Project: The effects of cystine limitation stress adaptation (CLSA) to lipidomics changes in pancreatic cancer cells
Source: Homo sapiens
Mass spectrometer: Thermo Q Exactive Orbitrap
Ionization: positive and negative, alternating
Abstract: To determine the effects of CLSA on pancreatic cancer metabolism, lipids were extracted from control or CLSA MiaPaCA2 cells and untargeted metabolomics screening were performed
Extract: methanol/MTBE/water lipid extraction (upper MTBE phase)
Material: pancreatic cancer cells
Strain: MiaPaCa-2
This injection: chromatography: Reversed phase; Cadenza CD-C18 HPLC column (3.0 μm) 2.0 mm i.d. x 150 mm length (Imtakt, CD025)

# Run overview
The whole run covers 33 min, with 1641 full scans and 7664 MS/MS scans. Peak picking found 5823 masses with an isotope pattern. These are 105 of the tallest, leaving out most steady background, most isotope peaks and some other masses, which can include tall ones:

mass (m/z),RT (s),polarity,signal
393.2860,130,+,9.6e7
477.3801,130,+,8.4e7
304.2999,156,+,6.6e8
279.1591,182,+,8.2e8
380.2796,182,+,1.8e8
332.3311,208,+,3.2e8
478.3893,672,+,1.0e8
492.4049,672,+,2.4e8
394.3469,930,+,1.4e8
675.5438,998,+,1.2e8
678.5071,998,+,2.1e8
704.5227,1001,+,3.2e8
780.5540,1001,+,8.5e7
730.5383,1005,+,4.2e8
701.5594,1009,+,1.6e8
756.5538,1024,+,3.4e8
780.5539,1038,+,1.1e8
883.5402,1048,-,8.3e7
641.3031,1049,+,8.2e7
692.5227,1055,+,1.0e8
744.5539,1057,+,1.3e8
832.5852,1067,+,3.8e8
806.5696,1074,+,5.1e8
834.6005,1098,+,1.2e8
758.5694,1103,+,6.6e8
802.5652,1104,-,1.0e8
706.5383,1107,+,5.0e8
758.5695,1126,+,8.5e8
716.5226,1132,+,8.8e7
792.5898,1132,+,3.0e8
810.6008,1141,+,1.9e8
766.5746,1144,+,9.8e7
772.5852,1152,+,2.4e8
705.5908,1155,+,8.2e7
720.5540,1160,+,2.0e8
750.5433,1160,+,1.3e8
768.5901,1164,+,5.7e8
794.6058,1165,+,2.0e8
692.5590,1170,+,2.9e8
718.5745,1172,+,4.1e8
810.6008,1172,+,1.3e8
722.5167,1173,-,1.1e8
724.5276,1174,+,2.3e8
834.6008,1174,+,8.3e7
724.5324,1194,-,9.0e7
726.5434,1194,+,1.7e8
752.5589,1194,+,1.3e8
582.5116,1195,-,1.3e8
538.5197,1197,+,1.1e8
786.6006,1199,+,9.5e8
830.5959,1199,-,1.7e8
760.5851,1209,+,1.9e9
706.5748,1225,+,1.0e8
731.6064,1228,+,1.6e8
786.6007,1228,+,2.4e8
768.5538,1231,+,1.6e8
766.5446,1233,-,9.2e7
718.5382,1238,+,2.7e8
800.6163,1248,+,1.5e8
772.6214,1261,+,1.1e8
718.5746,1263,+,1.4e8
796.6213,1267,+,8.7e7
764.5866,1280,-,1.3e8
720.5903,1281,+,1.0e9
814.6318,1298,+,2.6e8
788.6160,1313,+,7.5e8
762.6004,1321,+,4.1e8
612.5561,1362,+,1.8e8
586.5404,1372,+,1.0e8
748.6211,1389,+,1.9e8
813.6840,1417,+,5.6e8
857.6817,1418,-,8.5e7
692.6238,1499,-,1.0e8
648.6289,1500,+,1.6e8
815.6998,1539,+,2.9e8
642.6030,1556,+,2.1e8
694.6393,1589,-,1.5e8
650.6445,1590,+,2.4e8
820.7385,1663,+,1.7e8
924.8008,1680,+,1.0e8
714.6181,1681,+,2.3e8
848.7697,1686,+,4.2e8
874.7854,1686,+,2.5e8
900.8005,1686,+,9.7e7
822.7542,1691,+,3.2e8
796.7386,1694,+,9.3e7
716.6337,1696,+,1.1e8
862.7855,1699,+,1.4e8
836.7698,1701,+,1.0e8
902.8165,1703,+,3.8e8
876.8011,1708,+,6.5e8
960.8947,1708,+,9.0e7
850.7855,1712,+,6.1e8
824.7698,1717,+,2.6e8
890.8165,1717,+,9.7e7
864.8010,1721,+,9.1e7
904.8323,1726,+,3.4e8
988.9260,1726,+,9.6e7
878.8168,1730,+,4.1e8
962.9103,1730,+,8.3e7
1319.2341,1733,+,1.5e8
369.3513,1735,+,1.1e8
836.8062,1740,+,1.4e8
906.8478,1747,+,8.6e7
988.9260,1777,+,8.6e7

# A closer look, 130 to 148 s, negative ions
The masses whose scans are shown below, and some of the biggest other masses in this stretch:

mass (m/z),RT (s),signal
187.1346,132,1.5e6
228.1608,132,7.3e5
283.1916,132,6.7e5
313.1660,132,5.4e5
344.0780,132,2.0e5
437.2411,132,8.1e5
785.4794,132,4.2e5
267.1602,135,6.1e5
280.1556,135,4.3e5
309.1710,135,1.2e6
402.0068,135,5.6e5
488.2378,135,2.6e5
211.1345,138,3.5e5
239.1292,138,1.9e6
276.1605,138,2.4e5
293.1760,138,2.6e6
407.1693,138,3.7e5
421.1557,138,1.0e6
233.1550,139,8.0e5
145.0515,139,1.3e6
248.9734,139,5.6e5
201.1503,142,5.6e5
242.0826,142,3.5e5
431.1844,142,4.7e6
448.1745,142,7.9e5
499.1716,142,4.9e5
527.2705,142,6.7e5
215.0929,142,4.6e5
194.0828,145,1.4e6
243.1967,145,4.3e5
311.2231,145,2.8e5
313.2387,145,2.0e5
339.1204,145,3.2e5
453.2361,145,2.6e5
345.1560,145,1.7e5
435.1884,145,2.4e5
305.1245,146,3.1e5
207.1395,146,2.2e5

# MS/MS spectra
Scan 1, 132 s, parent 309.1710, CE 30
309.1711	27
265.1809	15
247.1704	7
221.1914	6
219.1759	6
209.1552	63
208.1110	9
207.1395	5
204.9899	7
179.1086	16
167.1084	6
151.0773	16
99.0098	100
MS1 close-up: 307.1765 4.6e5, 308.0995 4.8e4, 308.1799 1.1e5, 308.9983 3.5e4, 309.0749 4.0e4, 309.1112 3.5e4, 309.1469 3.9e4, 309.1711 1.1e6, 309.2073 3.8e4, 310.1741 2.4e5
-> Ion formula C17H25O5-; adduct and structure open.
Peaks:
- 309.1711: C17H25O5- precursor
- 265.1809: C16H25O3- loss of CO2
- 247.1704: C16H23O2- loss of CH2O3
- 221.1914: C15H25O- loss of C2O4
- 219.1759: C15H23O- loss of C2H2O4
- 209.1552: C13H21O2- loss of C4H4O3
- 207.1395: C13H19O2- loss of C4H6O3
- 179.1086: C11H15O2- loss of C6H10O3
- 167.1084: C10H15O2- loss of C7H10O3
- 151.0773: C9H11O2- loss of C8H14O3
- 99.0098: C4H3O3-

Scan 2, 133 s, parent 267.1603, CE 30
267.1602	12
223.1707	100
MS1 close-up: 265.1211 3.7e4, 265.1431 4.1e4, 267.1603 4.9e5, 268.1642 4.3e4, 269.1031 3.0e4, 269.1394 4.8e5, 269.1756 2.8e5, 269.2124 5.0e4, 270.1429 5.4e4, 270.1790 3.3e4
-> Ion formula C15H23O4-; adduct and structure open.
Peaks:
- 267.1602: C15H23O4- precursor
- 223.1707: C14H23O2- loss of CO2

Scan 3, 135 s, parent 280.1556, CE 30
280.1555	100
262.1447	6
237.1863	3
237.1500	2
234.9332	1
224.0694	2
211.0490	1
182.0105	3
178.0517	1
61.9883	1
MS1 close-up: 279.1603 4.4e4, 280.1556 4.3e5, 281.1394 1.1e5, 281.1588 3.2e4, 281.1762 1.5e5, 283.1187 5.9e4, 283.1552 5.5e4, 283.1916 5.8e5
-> Ion formula C15H22NO4-; adduct and structure open.
Peaks:
- 280.1555: C15H22NO4- precursor
- 262.1447: C15H20NO3- loss of H2O
- 237.1500: C14H21O3- loss of HNCO
- 178.0517: C9H8NO3- loss of C6H14O

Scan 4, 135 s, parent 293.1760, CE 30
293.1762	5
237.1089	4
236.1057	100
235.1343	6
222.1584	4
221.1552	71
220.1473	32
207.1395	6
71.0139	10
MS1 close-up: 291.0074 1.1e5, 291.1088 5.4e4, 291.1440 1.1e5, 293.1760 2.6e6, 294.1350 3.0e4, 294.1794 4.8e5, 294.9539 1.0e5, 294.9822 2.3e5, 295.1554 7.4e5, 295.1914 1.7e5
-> [M-H]-, C17H26O4, CCCCCC(O)CC(=O)CCc1ccc(O)c(OC)c1, 6-Gingerol [level 2].
Peaks:
- 293.1762: C17H25O4- precursor
- 236.1057: C13H16O4-•
- 235.1343: C14H19O3- loss of C3H6O
- 221.1552: C14H21O2- loss of C3H4O2
- 220.1473: C14H20O2-•
- 207.1395: C13H19O2- loss of C4H6O2
- 71.0139: C3H3O2-

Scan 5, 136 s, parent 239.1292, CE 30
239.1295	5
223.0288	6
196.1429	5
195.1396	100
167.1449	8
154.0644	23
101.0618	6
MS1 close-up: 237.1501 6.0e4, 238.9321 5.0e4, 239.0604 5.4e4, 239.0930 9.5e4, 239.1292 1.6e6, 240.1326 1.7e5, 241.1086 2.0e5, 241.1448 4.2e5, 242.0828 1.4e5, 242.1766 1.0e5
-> Ion formula C13H19O4-; adduct and structure open.
Peaks:
- 239.1295: C13H19O4- precursor
- 195.1396: C12H19O2- loss of CO2
- 167.1449: C11H19O- loss of C2O3
- 154.0644: C8H10O3-•
- 101.0618: C5H9O2- loss of C8H10O2

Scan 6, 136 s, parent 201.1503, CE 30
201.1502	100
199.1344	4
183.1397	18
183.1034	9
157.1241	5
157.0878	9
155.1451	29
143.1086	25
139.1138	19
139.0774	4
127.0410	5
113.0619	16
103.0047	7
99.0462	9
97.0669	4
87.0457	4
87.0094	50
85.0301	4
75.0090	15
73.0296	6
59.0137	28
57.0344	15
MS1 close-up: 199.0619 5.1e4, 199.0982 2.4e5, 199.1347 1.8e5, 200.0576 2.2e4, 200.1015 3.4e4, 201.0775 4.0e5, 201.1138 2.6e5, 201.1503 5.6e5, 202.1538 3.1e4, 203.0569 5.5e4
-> Ion formula probably C11H21O3-. The spectrum may be mixed.
Peaks:
- 201.1502: C11H21O3- precursor
- 183.1397: C11H19O2- loss of H2O
- 157.1241: C9H17O2- loss of C2H4O
- 157.0878: C8H13O3- loss of C3H8
- 155.1451: C10H19O- loss of CH2O2
- 143.1086: C8H15O2- loss of C3H6O
- 139.1138: C9H15O- loss of C2H6O2
- 139.0774: C8H11O2-
- 113.0619: C6H9O2- loss of C5H12O
- 99.0462: C5H7O2- loss of C6H14O
- 97.0669: C6H9O- loss of C5H12O2
- 87.0457: C4H7O2- loss of C7H14O
- 87.0094: C3H3O3- loss of C8H18
- 85.0301: C4H5O2- loss of C7H16O
- 75.0090: C2H3O3- loss of C9H18
- 73.0296: C3H5O2- loss of C8H16O
- 59.0137: C2H3O2- loss of C9H18O
- 57.0344: C3H5O- loss of C8H16O2

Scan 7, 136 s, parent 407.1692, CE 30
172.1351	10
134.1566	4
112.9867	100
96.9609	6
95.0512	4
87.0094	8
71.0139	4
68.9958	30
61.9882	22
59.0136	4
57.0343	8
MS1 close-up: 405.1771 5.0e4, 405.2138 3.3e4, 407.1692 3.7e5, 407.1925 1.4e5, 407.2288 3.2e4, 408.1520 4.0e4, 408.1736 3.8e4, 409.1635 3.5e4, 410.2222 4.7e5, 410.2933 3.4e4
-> Comes out with scan 4, and together they fit one molecule, C17H26O4, as [M-H]- there and [M+CF3COO]- here. That would make the ion C19H26F3O6-.
Peaks:
- 112.9867: C2F3O2-
- 87.0094: C3H3O3-
- 71.0139: C3H3O2-
- 68.9958: CF3-
- 59.0136: C2H3O2-
- 57.0343: C3H5O-

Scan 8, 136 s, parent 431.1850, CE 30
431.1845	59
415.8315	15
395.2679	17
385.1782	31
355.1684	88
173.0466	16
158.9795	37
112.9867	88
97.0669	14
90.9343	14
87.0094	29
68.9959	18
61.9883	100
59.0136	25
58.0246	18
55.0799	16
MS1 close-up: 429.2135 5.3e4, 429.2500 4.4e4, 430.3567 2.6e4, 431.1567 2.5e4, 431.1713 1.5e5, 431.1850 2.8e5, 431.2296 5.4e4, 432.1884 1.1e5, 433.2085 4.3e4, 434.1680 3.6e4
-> Low-mass fragments fit 87.0094 C3H3O3-, 59.0136 C2H3O2-.

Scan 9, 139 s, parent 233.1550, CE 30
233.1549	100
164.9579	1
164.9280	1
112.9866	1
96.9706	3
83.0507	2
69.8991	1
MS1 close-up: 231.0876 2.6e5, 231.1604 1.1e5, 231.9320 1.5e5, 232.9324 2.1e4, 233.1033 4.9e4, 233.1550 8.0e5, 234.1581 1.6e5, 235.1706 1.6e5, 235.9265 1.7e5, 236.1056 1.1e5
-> Ion formula probably C15H21O2-. A better scan would help confirm this.

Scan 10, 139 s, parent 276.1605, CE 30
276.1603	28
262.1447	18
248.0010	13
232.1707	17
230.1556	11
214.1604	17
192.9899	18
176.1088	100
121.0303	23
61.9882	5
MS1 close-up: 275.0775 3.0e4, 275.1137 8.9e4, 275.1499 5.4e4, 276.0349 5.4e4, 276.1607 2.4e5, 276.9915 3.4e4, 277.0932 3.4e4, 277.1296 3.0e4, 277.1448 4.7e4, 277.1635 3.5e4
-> Ion formula probably C16H22NO3-.
Peaks:
- 276.1603: C16H22NO3- precursor
- 262.1447: C15H20NO3- loss of CH2
- 232.1707: C15H22NO- loss of CO2
- 230.1556: C15H20NO- loss of CH2O2
- 214.1604: C15H20N- loss of CH2O3
- 176.1088: C11H14NO- loss of C5H8O2
- 121.0303: C7H5O2- loss of C9H17NO

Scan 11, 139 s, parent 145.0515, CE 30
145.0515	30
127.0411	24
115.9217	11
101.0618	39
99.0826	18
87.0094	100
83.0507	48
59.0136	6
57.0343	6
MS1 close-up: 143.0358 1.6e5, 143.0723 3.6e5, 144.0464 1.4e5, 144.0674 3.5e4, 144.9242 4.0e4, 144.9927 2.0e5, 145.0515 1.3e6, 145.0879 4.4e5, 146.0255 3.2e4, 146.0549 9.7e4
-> Ion formula probably C6H9O4-.
Peaks:
- 145.0515: C6H9O4- precursor
- 127.0411: C6H7O3- loss of H2O
- 101.0618: C5H9O2- loss of CO2
- 87.0094: C3H3O3- loss of C3H6O
- 83.0507: C5H7O- loss of CH2O3
- 59.0136: C2H3O2- loss of C4H6O2
- 57.0343: C3H5O- loss of C3H4O3

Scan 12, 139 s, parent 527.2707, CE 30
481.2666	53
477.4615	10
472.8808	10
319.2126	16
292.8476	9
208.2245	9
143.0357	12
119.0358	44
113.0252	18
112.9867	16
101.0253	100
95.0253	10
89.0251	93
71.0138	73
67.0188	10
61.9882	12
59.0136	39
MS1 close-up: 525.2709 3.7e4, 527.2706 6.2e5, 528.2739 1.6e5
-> Ion formula C23H43O13-; adduct and structure open. Class: Fatty Acyls.
Peaks:
- 481.2666: C22H41O11- loss of CH2O2
- 319.2126: C16H31O6-
- 143.0357: C6H7O4-
- 119.0358: C4H7O4-
- 113.0252: C5H5O3-
- 101.0253: C4H5O3-
- 89.0251: C3H5O3-
- 71.0138: C3H3O2-
- 67.0188: C4H3O-
- 59.0136: C2H3O2-

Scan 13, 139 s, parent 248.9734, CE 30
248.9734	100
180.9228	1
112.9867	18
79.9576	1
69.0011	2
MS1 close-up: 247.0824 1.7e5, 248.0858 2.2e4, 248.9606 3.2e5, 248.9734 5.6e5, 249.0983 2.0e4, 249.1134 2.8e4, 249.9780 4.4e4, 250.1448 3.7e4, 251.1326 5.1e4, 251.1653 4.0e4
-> Reads as inorganic or metal-containing ion.

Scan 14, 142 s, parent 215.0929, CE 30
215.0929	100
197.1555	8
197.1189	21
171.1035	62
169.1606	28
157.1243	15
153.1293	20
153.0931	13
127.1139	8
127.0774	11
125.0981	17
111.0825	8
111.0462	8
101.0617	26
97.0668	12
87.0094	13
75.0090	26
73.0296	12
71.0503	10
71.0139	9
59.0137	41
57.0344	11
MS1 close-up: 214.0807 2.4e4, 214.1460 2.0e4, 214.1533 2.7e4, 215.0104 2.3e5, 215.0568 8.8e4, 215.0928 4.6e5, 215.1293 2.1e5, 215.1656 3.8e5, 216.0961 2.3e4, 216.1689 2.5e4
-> Ion formula probably C10H15O5-. The spectrum may be mixed.
Peaks:
- 215.0929: C10H15O5- precursor
- 171.1035: C9H15O3- loss of CO2
- 153.0931: C9H13O2- loss of CH2O3
- 127.1139: C8H15O- loss of C2O4
- 127.0774: C7H11O2- loss of C3H4O3
- 125.0981: C8H13O- loss of C2H2O4
- 111.0825: C7H11O- loss of C3H4O4
- 111.0462: C6H7O2- loss of C4H8O3
- 101.0617: C5H9O2- loss of C5H6O3
- 97.0668: C6H9O- loss of C4H6O4
- 87.0094: C3H3O3- loss of C7H12O2
- 75.0090: C2H3O3- loss of C8H12O2
- 73.0296: C3H5O2- loss of C7H10O3
- 71.0503: C4H7O- loss of C6H8O4
- 71.0139: C3H3O2- loss of C7H12O3
- 59.0137: C2H3O2- loss of C8H12O3
- 57.0344: C3H5O- loss of C7H10O4

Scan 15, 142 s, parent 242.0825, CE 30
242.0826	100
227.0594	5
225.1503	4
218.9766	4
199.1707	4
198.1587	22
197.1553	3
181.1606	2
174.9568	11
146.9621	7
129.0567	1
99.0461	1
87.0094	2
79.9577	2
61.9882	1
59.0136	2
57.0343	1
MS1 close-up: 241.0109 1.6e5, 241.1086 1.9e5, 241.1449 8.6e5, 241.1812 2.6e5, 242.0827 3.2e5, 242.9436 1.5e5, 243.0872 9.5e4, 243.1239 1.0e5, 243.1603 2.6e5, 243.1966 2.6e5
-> Ion formula probably C14H12NO3-.

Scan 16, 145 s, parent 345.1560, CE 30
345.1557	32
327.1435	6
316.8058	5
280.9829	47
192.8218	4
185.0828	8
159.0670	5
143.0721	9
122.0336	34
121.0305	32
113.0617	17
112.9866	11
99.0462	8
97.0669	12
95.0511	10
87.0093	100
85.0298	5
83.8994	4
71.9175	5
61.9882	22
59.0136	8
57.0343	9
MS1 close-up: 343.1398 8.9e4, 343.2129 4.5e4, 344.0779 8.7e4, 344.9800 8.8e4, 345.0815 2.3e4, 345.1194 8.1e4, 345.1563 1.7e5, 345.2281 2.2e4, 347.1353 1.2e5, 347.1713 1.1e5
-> Ion formula probably C16H25O8-. This ion alone may not settle the call. The spectrum may be mixed.
Peaks:
- 345.1557: C16H25O8- precursor
- 185.0828: C9H13O4- loss of C7H12O4
- 159.0670: C7H11O4- loss of C9H14O4
- 143.0721: C7H11O3-
- 121.0305: C7H5O2-
- 113.0617: C6H9O2-
- 99.0462: C5H7O2-
- 97.0669: C6H9O-
- 95.0511: C6H7O-
- 87.0093: C3H3O3-
- 85.0298: C4H5O2-
- 59.0136: C2H3O2-
- 57.0343: C3H5O-

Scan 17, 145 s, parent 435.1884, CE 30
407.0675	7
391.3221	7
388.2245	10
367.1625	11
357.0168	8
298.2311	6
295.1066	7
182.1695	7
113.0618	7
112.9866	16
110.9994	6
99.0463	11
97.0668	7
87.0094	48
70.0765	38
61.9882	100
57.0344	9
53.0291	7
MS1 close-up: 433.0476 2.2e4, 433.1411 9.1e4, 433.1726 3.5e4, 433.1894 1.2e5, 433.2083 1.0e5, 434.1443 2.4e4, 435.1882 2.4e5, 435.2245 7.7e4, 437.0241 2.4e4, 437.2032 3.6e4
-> Low-mass fragments fit 97.0668 C6H9O-, 87.0094 C3H3O3-, 57.0344 C3H5O-.

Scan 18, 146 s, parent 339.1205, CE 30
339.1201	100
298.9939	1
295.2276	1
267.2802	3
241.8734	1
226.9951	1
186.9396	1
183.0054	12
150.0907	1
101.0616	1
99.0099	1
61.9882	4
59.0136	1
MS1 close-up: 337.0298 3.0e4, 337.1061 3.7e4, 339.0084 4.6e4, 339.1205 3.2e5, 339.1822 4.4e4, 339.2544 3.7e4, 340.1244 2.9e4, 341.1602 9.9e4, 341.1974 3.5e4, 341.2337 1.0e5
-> Low-mass fragments fit 101.0616 C5H9O2-, 59.0136 C2H3O2-. Formula candidates: C15H19N2O7-, score 0.42.

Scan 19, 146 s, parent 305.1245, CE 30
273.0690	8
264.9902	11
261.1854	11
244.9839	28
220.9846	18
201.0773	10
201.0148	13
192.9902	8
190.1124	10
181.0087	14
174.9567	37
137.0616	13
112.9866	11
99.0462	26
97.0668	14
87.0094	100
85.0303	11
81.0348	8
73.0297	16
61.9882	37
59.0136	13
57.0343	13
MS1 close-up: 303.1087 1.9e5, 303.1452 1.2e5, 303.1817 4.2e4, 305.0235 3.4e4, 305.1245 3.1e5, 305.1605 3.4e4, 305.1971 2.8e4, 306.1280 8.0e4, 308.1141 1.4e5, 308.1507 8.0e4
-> Ion formula probably C13H21O8-. This ion alone may not settle the call.
Peaks:
- 201.0773: C9H13O5- loss of C4H8O3
- 137.0616: C8H9O2- loss of C5H12O6
- 99.0462: C5H7O2-
- 97.0668: C6H9O-
- 87.0094: C3H3O3-
- 85.0303: C4H5O2-
- 81.0348: C5H5O-
- 73.0297: C3H5O2-
- 59.0136: C2H3O2-
- 57.0343: C3H5O-

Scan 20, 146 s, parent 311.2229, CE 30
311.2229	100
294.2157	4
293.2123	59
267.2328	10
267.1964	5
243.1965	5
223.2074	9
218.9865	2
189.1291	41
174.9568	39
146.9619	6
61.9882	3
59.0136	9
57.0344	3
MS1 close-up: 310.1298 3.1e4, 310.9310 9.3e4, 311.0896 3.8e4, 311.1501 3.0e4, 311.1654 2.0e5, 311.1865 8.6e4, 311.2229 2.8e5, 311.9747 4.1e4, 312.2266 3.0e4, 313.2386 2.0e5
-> Ion formula C18H31O4-; adduct and structure open. Class: Fatty Acyls.
Peaks:
- 311.2229: C18H31O4- precursor
- 293.2123: C18H29O3- loss of H2O
- 267.2328: C17H31O2- loss of CO2
- 267.1964: C16H27O3- loss of C2H4O
- 243.1965: C14H27O3- loss of C4H4O
- 223.2074: C15H27O- loss of C3H4O3
- 59.0136: C2H3O2-
- 57.0344: C3H5O-

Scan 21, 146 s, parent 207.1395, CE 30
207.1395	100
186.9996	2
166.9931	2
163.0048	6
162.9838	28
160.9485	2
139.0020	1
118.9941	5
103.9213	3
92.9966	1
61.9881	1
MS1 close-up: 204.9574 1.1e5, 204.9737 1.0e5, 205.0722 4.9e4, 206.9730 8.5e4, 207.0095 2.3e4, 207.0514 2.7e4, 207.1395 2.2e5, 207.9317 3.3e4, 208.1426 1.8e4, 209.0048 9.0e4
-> Ion formula probably C13H19O2-. This ion alone may not settle the call.

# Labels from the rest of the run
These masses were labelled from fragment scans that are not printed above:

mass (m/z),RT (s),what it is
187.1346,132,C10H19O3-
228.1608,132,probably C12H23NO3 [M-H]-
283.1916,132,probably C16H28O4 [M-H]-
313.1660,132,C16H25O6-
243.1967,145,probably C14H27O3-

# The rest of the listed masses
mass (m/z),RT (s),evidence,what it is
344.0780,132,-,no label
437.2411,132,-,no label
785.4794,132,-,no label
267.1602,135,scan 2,C15H23O4-
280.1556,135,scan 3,C15H22NO4-
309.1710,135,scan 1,C17H25O5-
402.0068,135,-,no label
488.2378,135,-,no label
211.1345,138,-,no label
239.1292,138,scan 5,C13H19O4-
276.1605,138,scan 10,tentatively C16H22NO3-
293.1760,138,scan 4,"putatively 6-Gingerol, C17H26O4 [M-H]-"
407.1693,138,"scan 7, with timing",probably [M+CF3COO]- of the molecule that gives 293.1760 (putatively 6-Gingerol)
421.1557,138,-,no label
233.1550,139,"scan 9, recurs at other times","tentatively C15H21O2- (perhaps background, or a peak's tail)"
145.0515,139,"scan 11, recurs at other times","tentatively C6H9O4- (perhaps background, or a peak's tail)"
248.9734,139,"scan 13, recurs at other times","probably an inorganic or metal-containing ion (perhaps background, or a peak's tail)"
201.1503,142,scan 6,tentatively C11H21O3- (the spectrum may be mixed)
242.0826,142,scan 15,tentatively C14H12NO3-
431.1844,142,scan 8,no label
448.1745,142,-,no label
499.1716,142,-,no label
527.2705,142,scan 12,C23H43O13-
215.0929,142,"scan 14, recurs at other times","tentatively C10H15O5- (the spectrum may be mixed) (perhaps background, or a peak's tail)"
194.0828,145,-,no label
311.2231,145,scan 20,C18H31O4-
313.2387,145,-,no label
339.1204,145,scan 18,no label
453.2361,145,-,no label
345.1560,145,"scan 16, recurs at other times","tentatively C16H25O8- (the spectrum may be mixed) (perhaps background, or a peak's tail)"
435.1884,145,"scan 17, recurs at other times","no label (perhaps background, or a peak's tail)"
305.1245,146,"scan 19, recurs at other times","tentatively C13H21O8- (perhaps background, or a peak's tail)"
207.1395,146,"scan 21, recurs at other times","tentatively C13H19O2- (perhaps background, or a peak's tail)"

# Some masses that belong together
- At 138 s, 2 masses probably come from one molecule, putatively 6-Gingerol (C17H26O4): 293.1760 [M-H]- and 407.1693 [M+CF3COO]-.